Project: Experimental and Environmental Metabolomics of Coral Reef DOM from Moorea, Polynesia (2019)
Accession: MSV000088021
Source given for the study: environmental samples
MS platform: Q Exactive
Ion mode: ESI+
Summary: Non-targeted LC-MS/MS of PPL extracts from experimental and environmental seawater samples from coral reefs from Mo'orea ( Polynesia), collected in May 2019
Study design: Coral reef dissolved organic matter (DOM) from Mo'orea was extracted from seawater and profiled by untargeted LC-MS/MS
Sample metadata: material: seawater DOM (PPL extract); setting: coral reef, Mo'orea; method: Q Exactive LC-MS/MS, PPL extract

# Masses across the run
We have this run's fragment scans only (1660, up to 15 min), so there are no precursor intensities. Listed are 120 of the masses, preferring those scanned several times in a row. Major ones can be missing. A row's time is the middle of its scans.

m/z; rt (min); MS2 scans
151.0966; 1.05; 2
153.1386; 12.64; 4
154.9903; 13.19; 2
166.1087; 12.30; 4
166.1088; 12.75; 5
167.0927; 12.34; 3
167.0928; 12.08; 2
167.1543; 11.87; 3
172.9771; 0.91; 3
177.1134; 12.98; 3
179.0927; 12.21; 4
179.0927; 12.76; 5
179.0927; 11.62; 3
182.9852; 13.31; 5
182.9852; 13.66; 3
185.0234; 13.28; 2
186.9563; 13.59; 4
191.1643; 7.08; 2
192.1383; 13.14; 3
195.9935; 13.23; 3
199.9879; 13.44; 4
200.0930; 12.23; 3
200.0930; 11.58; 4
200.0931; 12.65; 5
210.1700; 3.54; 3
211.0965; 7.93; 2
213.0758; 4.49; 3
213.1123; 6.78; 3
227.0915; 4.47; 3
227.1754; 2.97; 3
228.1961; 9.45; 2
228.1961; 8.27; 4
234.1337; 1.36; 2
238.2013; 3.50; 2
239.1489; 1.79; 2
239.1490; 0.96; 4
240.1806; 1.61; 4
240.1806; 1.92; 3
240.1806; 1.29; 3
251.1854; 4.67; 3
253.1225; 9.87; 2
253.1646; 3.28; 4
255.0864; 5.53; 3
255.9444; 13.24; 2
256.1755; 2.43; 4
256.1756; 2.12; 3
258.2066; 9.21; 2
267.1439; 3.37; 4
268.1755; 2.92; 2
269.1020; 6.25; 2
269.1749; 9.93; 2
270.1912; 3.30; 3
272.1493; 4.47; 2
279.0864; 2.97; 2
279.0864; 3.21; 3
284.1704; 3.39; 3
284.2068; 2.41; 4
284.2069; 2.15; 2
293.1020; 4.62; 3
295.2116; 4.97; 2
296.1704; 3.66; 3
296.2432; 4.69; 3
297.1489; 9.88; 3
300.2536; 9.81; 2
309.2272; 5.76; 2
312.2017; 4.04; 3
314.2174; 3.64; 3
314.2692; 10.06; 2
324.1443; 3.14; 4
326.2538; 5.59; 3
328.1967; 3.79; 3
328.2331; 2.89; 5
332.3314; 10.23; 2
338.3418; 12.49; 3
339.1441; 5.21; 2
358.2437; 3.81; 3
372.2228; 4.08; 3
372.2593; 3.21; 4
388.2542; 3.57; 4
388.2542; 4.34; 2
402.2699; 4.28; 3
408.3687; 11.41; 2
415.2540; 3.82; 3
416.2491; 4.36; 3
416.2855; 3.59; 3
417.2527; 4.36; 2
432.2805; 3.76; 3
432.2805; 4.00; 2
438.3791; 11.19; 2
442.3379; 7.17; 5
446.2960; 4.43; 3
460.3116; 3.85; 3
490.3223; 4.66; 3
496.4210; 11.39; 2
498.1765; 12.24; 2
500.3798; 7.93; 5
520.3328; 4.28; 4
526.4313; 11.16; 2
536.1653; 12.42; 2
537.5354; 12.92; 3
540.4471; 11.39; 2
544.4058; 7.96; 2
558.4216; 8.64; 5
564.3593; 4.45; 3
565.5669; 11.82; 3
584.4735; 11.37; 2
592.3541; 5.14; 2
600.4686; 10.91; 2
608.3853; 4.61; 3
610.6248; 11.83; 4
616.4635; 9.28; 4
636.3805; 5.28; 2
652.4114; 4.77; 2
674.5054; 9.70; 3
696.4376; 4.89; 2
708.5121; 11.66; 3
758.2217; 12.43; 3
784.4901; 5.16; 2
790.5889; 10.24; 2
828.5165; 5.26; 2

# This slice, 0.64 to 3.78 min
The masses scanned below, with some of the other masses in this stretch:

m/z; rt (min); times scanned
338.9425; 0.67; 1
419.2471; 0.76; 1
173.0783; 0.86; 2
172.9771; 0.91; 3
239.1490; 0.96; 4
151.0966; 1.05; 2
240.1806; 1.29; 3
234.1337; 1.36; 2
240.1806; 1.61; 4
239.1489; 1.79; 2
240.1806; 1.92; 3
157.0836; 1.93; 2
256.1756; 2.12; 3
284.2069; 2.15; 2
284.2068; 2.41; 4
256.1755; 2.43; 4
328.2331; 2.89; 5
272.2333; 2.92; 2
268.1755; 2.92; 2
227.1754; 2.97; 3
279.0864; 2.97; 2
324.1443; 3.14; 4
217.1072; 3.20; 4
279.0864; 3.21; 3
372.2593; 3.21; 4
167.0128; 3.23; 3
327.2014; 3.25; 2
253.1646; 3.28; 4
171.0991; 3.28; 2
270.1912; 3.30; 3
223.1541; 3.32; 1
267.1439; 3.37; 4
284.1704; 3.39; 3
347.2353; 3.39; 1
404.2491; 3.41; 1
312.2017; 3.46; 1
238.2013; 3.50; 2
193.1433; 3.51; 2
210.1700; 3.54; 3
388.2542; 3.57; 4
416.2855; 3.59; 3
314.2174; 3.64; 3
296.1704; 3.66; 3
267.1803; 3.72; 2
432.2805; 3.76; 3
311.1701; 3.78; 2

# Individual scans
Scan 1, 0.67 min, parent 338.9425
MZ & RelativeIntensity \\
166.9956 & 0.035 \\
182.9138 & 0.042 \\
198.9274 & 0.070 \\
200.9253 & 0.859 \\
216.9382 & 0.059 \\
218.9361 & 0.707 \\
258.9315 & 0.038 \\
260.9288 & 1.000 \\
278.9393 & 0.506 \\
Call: Likely inorganic or metal-containing ion. Confidence 0.80.

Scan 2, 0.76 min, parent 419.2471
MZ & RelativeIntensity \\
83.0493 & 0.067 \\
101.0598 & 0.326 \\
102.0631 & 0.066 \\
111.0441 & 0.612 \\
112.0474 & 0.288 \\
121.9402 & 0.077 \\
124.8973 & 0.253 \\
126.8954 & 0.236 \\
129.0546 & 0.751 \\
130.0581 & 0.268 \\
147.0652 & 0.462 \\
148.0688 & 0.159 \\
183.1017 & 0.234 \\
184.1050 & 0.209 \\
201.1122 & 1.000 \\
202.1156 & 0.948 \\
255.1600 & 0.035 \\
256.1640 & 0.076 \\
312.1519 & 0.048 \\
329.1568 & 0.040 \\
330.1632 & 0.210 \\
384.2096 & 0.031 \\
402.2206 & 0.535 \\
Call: Ion C20H36NO8+, likely [M+NH4]+ of C20H32O8; structure open. The selected precursor is its M+1 isotope peak. Confidence 0.87.

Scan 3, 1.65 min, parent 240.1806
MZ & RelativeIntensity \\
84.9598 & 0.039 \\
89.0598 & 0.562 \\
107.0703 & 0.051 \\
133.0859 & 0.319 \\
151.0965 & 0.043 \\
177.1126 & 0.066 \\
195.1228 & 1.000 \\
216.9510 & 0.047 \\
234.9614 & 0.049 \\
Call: [M+NH4]+ of C10H22O5, probably 3,6,9,12-Tetraoxatetradecan-1-ol, CCOCCOCCOCCOCCO. Confidence 0.72.
Ranked candidates for C10H22O5 [M+NH4]+: 0.72 3,6,9,12-Tetraoxatetradecan-1-ol, CCOCCOCCOCCOCCO | 0.28 something else
Annotated peaks: 89.0598: C4H9O2+ | 107.0703: C4H11O3+ (piece *OCCOCCO) | 151.0965: C6H15O4+ (piece *OCCOCCOCCO) | 177.1126: C8H17O4+ | 195.1228: C8H19O5+

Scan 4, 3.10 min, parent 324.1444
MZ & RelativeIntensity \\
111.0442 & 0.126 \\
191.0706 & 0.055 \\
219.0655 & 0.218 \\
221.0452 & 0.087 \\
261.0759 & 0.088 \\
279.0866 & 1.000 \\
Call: Ion formula probably C16H22NO6+. Confidence 0.83.
Annotated peaks: 111.0442: C6H7O2+ | 191.0706: C11H11O3+ | 219.0655: C12H11O4+ | 221.0452: C11H9O5+ | 261.0759: C14H13O5+ | 279.0866: C14H15O6+

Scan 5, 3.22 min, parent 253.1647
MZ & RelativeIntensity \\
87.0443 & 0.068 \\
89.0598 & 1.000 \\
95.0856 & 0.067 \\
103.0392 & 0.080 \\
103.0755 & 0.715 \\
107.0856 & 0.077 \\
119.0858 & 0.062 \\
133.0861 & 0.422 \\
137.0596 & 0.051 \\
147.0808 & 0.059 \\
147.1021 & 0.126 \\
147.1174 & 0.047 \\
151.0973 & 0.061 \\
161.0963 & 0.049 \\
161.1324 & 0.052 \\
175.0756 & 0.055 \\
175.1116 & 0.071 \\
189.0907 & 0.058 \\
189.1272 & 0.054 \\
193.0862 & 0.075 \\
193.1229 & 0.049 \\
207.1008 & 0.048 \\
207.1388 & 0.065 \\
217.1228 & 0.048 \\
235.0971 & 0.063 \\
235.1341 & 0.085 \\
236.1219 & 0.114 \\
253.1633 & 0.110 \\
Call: Ion C11H25O6+, likely [M+H]+ of C11H24O6; structure open. Confidence 0.91. Class: Organooxygen compounds. A better scan would help confirm this.
Annotated peaks: 87.0443: C4H7O2+ | 89.0598: C4H9O2+ | 95.0856: C7H11+ | 103.0392: C4H7O3+ | 103.0755: C5H11O2+ | 107.0856: C8H11+ | 119.0858: C9H11+ | 133.0861: C6H13O3+ | 137.0596: C8H9O2+ | 147.1021: C7H15O3+ | 151.0973: C6H15O4+ | 253.1633: C11H25O6+ (precursor)

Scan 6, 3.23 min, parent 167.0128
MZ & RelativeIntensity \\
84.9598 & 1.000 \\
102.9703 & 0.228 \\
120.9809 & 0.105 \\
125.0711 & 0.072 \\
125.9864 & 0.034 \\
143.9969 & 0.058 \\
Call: Likely inorganic or metal-containing ion. Confidence 0.80.

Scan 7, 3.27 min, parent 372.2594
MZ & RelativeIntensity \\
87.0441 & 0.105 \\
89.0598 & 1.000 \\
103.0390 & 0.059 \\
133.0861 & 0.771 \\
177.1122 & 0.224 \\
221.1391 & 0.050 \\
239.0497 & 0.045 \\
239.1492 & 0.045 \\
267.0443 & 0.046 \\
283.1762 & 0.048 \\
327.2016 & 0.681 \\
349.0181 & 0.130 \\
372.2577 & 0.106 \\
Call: Ion C16H38NO8+, likely [M+NH4]+ of C16H34O8; structure open. Confidence 0.86. Class: Organooxygen compounds.
Annotated peaks: 87.0441: C4H7O2+ | 89.0598: C4H9O2+ | 103.0390: C4H7O3+ | 133.0861: C6H13O3+ | 177.1122: C8H17O4+ | 239.1492: C10H23O6+ | 283.1762: C12H27O7+ | 327.2016: C14H31O8+ | 372.2577: C16H38NO8+ (precursor)

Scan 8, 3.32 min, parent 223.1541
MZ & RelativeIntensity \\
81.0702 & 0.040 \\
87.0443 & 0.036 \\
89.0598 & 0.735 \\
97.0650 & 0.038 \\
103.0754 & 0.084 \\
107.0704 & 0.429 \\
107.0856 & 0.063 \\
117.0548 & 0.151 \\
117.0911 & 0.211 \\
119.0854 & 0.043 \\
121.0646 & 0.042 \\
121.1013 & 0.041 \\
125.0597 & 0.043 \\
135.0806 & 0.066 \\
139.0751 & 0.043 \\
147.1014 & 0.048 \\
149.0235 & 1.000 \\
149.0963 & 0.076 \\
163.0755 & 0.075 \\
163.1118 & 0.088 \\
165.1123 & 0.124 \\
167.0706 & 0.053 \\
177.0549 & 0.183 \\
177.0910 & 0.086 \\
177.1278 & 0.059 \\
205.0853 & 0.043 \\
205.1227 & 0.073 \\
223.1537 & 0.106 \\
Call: Ion C10H23O5+, likely [M+H]+ of C10H22O5; structure open. Confidence 0.94. Class: Organooxygen compounds.
Annotated peaks: 81.0702: C6H9+ | 89.0598: C4H9O2+ | 103.0754: C5H11O2+ | 107.0704: C4H11O3+ | 107.0856: C8H11+ | 117.0548: C5H9O3+ | 117.0911: C6H13O2+ | 119.0854: C9H11+ | 121.0646: C8H9O+ | 121.1013: C9H13+ | 125.0597: C7H9O2+ | 135.0806: C9H11O+ | 139.0751: C8H11O2+ | 147.1014: C7H15O3+ | 165.1123: C7H17O4+ | 223.1537: C10H23O5+ (precursor)

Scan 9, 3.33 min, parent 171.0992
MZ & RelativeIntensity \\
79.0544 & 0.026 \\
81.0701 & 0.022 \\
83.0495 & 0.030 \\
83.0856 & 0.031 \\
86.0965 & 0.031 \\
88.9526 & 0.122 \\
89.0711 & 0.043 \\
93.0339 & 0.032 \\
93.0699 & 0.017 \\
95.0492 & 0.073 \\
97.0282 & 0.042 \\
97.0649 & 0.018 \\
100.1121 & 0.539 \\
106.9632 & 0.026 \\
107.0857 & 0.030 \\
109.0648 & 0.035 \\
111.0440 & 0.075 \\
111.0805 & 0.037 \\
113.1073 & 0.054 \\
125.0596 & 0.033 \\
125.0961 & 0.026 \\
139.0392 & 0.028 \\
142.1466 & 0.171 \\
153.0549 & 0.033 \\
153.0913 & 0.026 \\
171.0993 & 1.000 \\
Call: The ion is C7H16NaO3+. This ion alone may not settle the call.

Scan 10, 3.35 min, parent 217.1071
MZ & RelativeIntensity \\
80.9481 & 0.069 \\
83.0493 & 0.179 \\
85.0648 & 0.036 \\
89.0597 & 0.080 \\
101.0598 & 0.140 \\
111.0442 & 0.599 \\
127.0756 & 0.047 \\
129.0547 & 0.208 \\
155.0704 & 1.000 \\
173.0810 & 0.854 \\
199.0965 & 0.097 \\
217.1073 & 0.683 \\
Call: Tentatively Lactone G (AA-DEG), O=C1CCCCC(=O)OCCOCCO1 or a related isomer (C10H16O5, [M+H]+). Confidence 0.62.
Ranked candidates for C10H16O5 [M+H]+: 0.45 Lactone G (AA-DEG), O=C1CCCCC(=O)OCCOCCO1 | 0.55 something else
Annotated peaks: 83.0493: C5H7O+ | 89.0597: C4H9O2+ | 101.0598: C5H9O2+ | 111.0442: C6H7O2+ | 127.0756: C7H11O2+ | 129.0547: C6H9O3+ | 155.0704: C8H11O3+ | 173.0810: C8H13O4+ | 199.0965: C10H15O4+ | 217.1073: C10H17O5+ (precursor)

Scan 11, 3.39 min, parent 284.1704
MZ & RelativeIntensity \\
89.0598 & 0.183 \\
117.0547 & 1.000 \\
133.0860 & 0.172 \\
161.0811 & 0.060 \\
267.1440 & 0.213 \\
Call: Tentatively COC(=O)COCCOCCOCCOCCO (C11H22O7, [M+NH4]+). Confidence 0.69. Class: Carboxylic acids and derivatives.
Ranked candidates for C11H22O7 [M+NH4]+: 0.69 COC(=O)COCCOCCOCCOCCO | 0.31 something else
Annotated peaks: 89.0598: C4H9O2+ | 117.0547: C5H9O3+ | 133.0860: C6H13O3+ | 267.1440: C11H23O7+

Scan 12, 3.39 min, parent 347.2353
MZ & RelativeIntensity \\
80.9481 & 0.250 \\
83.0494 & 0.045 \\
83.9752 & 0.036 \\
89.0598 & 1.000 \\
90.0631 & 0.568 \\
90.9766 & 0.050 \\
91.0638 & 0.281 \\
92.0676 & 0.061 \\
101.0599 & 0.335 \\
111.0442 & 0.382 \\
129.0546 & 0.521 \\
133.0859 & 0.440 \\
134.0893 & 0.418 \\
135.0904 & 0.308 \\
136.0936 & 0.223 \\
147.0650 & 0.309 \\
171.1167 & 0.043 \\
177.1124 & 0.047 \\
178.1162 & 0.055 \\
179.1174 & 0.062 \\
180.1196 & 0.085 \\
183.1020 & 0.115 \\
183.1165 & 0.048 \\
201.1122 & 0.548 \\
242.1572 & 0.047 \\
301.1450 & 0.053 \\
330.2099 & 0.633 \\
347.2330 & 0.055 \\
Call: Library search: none. No formula scored well. Precursor loses NH3 to 330.2099. Low-mass fragments fit 89.0598 C4H9O2+.

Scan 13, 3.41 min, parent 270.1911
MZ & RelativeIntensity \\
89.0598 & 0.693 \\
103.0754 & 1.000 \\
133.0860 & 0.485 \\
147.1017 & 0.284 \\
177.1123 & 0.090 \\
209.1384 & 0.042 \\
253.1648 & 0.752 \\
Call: Comes out with scan 5, and together they fit one molecule, C11H24O6, as [M+H]+ there and [M+NH4]+ here. C11H24O6, seen as [M+NH4]+; assigned to 2,5,8,11,14-Pentaoxahexadecan-16-ol, COCCOCCOCCOCCOCCO. Confidence 0.95. Class: Organooxygen compounds.
Ranked candidates for C11H24O6 [M+NH4]+: 0.95 2,5,8,11,14-Pentaoxahexadecan-16-ol, COCCOCCOCCOCCOCCO | 0.05 something else
Annotated peaks: 89.0598: C4H9O2+ | 103.0754: C5H11O2+ (piece *CCOCCOC) | 133.0860: C6H13O3+ | 147.1017: C7H15O3+ (piece *CCOCCOCCOC) | 177.1123: C8H17O4+ | 209.1384: C9H21O5+ | 253.1648: C11H25O6+

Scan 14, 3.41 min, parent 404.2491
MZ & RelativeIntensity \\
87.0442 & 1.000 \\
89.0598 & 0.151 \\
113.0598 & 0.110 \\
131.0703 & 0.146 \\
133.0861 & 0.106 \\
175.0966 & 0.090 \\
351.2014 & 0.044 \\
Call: Ion formula probably C16H38NO10+. This ion alone may not settle the call. Confidence 0.87.
Annotated peaks: 87.0442: C4H7O2+ | 89.0598: C4H9O2+ | 113.0598: C6H9O2+ | 131.0703: C6H11O3+ | 133.0861: C6H13O3+ | 175.0966: C8H15O4+ | 351.2014: C16H31O8+

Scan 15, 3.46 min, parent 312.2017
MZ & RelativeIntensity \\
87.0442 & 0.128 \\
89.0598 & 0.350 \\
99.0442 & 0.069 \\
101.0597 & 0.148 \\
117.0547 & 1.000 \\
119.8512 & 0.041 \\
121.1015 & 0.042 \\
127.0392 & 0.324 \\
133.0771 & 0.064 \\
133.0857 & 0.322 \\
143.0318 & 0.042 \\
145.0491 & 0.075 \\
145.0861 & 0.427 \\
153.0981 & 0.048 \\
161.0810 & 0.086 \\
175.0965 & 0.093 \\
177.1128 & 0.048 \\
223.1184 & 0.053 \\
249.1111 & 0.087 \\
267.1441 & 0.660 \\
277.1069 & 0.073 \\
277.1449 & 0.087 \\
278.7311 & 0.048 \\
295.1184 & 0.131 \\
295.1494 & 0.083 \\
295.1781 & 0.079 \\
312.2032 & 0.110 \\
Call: Ion C13H30NO7+, likely [M+NH4]+ of C13H26O7; structure open. A better scan would help confirm this. Confidence 0.70.
Annotated peaks: 87.0442: C4H7O2+ | 89.0598: C4H9O2+ | 99.0442: C5H7O2+ | 101.0597: C5H9O2+ | 117.0547: C5H9O3+ | 121.1015: C9H13+ | 127.0392: C6H7O3+ | 133.0857: C6H13O3+ | 145.0491: C6H9O4+ | 145.0861: C7H13O3+ | 161.0810: C7H13O4+ | 177.1128: C8H17O4+ | 223.1184: C9H19O6+ | 267.1441: C11H23O7+ | 312.2032: C13H30NO7+ (precursor)

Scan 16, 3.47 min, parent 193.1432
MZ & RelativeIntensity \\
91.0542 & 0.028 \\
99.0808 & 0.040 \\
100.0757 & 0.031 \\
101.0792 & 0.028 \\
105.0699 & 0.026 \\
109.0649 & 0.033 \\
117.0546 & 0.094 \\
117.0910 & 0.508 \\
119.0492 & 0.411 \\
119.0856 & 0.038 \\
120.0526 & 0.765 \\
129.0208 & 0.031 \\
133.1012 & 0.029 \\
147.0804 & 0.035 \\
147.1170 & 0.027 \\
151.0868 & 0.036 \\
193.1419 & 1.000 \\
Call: The ion is C9H21O4+. A better scan would help confirm this.

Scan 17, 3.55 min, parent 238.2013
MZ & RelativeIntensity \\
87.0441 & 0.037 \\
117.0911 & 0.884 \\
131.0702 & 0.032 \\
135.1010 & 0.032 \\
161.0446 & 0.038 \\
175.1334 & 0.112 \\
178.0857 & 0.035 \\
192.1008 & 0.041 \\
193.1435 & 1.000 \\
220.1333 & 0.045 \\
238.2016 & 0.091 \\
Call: Ion formula probably C11H28NO4+. Confidence 0.67. Class: Organooxygen compounds.
Ranked candidates for C11H24O4 [M+NH4]+: 0.13 1-[1-(1-ethoxypropan-2-yloxy)propan-2-yloxy]propan-2-ol, CCOCC(C)OCC(C)OCC(C)O | 0.05 3-[3-(3-ethoxypropoxy)propoxy]propan-1-ol, CCOCCCOCCCOCCCO | 0.82 something else
Annotated peaks: 117.0911: C6H13O2+ | 175.1334: C9H19O3+ | 193.1435: C9H21O4+ | 238.2016: C11H28NO4+ (precursor)

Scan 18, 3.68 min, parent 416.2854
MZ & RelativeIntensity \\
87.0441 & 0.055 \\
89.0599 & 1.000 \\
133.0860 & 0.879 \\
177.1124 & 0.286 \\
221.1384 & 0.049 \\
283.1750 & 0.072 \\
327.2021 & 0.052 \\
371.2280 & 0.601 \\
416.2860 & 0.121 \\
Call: Ion C18H42NO9+, likely [M+NH4]+ of C18H38O9; structure open. Confidence 0.84.
Ranked candidates for C18H38O9 [M+NH4]+: 0.41 3,6,9,12,15,18,21,24-octaoxahexacosan-1-ol, CCOCCOCCOCCOCCOCCOCCOCCOCCO | 0.59 something else
Annotated peaks: 87.0441: C4H7O2+ | 89.0599: C4H9O2+ | 133.0860: C6H13O3+ | 177.1124: C8H17O4+ | 221.1384: C10H21O5+ | 283.1750: C12H27O7+ | 327.2021: C14H31O8+ | 371.2280: C16H35O9+ | 416.2860: C18H42NO9+ (precursor)

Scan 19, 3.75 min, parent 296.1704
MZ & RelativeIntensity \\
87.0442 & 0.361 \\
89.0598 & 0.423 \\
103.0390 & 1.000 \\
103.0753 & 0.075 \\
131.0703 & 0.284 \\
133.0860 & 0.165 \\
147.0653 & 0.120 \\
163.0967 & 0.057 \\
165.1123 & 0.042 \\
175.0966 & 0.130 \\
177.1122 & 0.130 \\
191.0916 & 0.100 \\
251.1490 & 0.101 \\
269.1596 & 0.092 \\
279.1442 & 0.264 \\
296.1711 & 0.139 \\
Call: Tentatively 1,4,7,10,13,16-hexaoxacyclooctadecan-2-one, O=C1COCCOCCOCCOCCOCCO1 (C12H22O7, [M+NH4]+). Confidence 0.66.
Ranked candidates for C12H22O7 [M+NH4]+: 0.66 1,4,7,10,13,16-hexaoxacyclooctadecan-2-one, O=C1COCCOCCOCCOCCOCCO1 | 0.34 something else
Annotated peaks: 87.0442: C4H7O2+ | 89.0598: C4H9O2+ | 103.0390: C4H7O3+ | 103.0753: C5H11O2+ | 131.0703: C6H11O3+ | 133.0860: C6H13O3+ | 147.0653: C6H11O4+ | 163.0967: C7H15O4+ | 165.1123: C7H17O4+ | 175.0966: C8H15O4+ | 177.1122: C8H17O4+ | 191.0916: C8H15O5+ | 251.1490: C11H23O6+ | 269.1596: C11H25O7+ | 279.1442: C12H23O7+ | 296.1711: C12H26NO7+ (precursor)

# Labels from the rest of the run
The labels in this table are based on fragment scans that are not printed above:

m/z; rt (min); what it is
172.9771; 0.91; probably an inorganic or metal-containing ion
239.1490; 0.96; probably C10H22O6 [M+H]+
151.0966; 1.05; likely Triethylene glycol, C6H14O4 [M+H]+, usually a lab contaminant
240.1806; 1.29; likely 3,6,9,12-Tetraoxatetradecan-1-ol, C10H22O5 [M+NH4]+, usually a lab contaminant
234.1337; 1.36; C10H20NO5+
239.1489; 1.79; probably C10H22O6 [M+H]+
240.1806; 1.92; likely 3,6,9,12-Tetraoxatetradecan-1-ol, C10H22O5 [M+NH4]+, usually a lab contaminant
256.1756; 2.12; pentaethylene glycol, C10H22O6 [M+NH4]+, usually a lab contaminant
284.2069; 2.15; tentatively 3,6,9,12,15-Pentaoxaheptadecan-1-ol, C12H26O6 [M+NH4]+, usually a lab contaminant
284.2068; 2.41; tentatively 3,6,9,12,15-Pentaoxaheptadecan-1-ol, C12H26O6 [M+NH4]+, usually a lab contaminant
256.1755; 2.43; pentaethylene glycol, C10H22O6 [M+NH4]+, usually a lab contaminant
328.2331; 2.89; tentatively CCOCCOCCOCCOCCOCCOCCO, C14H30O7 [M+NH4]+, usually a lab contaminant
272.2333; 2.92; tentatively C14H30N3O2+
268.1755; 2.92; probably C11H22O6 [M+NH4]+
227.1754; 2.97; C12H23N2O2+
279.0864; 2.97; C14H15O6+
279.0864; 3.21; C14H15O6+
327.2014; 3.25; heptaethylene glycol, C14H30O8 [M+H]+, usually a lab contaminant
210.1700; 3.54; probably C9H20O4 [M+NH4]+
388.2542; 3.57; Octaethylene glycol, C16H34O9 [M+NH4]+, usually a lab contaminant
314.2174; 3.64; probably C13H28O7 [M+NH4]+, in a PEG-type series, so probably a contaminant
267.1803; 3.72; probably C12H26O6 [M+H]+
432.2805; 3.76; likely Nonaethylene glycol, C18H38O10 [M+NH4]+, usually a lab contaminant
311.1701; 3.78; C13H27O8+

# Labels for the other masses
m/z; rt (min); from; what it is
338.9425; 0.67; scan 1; probably an inorganic or metal-containing ion
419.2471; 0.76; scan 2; perhaps an isotope peak of C20H36NO8+
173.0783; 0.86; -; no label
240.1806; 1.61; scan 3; likely 3,6,9,12-Tetraoxatetradecan-1-ol, C10H22O5 [M+NH4]+, usually a lab contaminant
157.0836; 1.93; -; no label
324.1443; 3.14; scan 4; tentatively C16H22NO6+
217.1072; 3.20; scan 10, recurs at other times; tentatively Lactone G (AA-DEG) or an isomer, C10H16O5 [M+H]+, usually a lab contaminant (perhaps background, or a peak's tail)
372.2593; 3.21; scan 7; probably C16H34O8 [M+NH4]+, in a PEG-type series, so probably a contaminant
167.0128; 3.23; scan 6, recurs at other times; probably an inorganic or metal-containing ion (perhaps background, or a peak's tail)
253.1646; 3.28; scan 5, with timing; probably [M+H]+ of the molecule that gives 270.1912 (2,5,8,11,14-Pentaoxahexadecan-16-ol), usually a lab contaminant
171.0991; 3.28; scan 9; probably C7H16NaO3+
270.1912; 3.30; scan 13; 2,5,8,11,14-Pentaoxahexadecan-16-ol, C11H24O6 [M+NH4]+, usually a lab contaminant
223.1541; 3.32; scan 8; probably C10H22O5 [M+H]+
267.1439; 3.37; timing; probably [M+H]+ of the molecule that gives 284.1704 (tentatively COC(=O)COCCOCCOCCOCCO), usually a lab contaminant
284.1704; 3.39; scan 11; tentatively COC(=O)COCCOCCOCCOCCO, C11H22O7 [M+NH4]+, usually a lab contaminant
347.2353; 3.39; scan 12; no label
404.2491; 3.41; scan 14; tentatively C16H38NO10+
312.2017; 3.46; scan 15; probably C13H26O7 [M+NH4]+
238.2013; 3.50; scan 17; tentatively C11H28NO4+
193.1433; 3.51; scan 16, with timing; probably [M+H]+ of the molecule that gives 210.1700 (C9H20O4)
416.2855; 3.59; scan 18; probably C18H38O9 [M+NH4]+, in a PEG-type series, so probably a contaminant
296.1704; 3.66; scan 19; tentatively 1,4,7,10,13,16-hexaoxacyclooctadecan-2-one, C12H22O7 [M+NH4]+, usually a lab contaminant

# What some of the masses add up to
- At 3.30 min, 2 masses probably come from one molecule, 2,5,8,11,14-Pentaoxahexadecan-16-ol (C11H24O6), usually a lab contaminant: 270.1912 [M+NH4]+ and 253.1646 [M+H]+.
- At 3.39 min, 2 masses probably come from one molecule, tentatively COC(=O)COCCOCCOCCOCCO (C11H22O7), usually a lab contaminant: 284.1704 [M+NH4]+ and 267.1439 [M+H]+.
- At 3.54 min, 2 masses probably come from one molecule, C9H20O4: 210.1700 [M+NH4]+ and 193.1433 [M+H]+.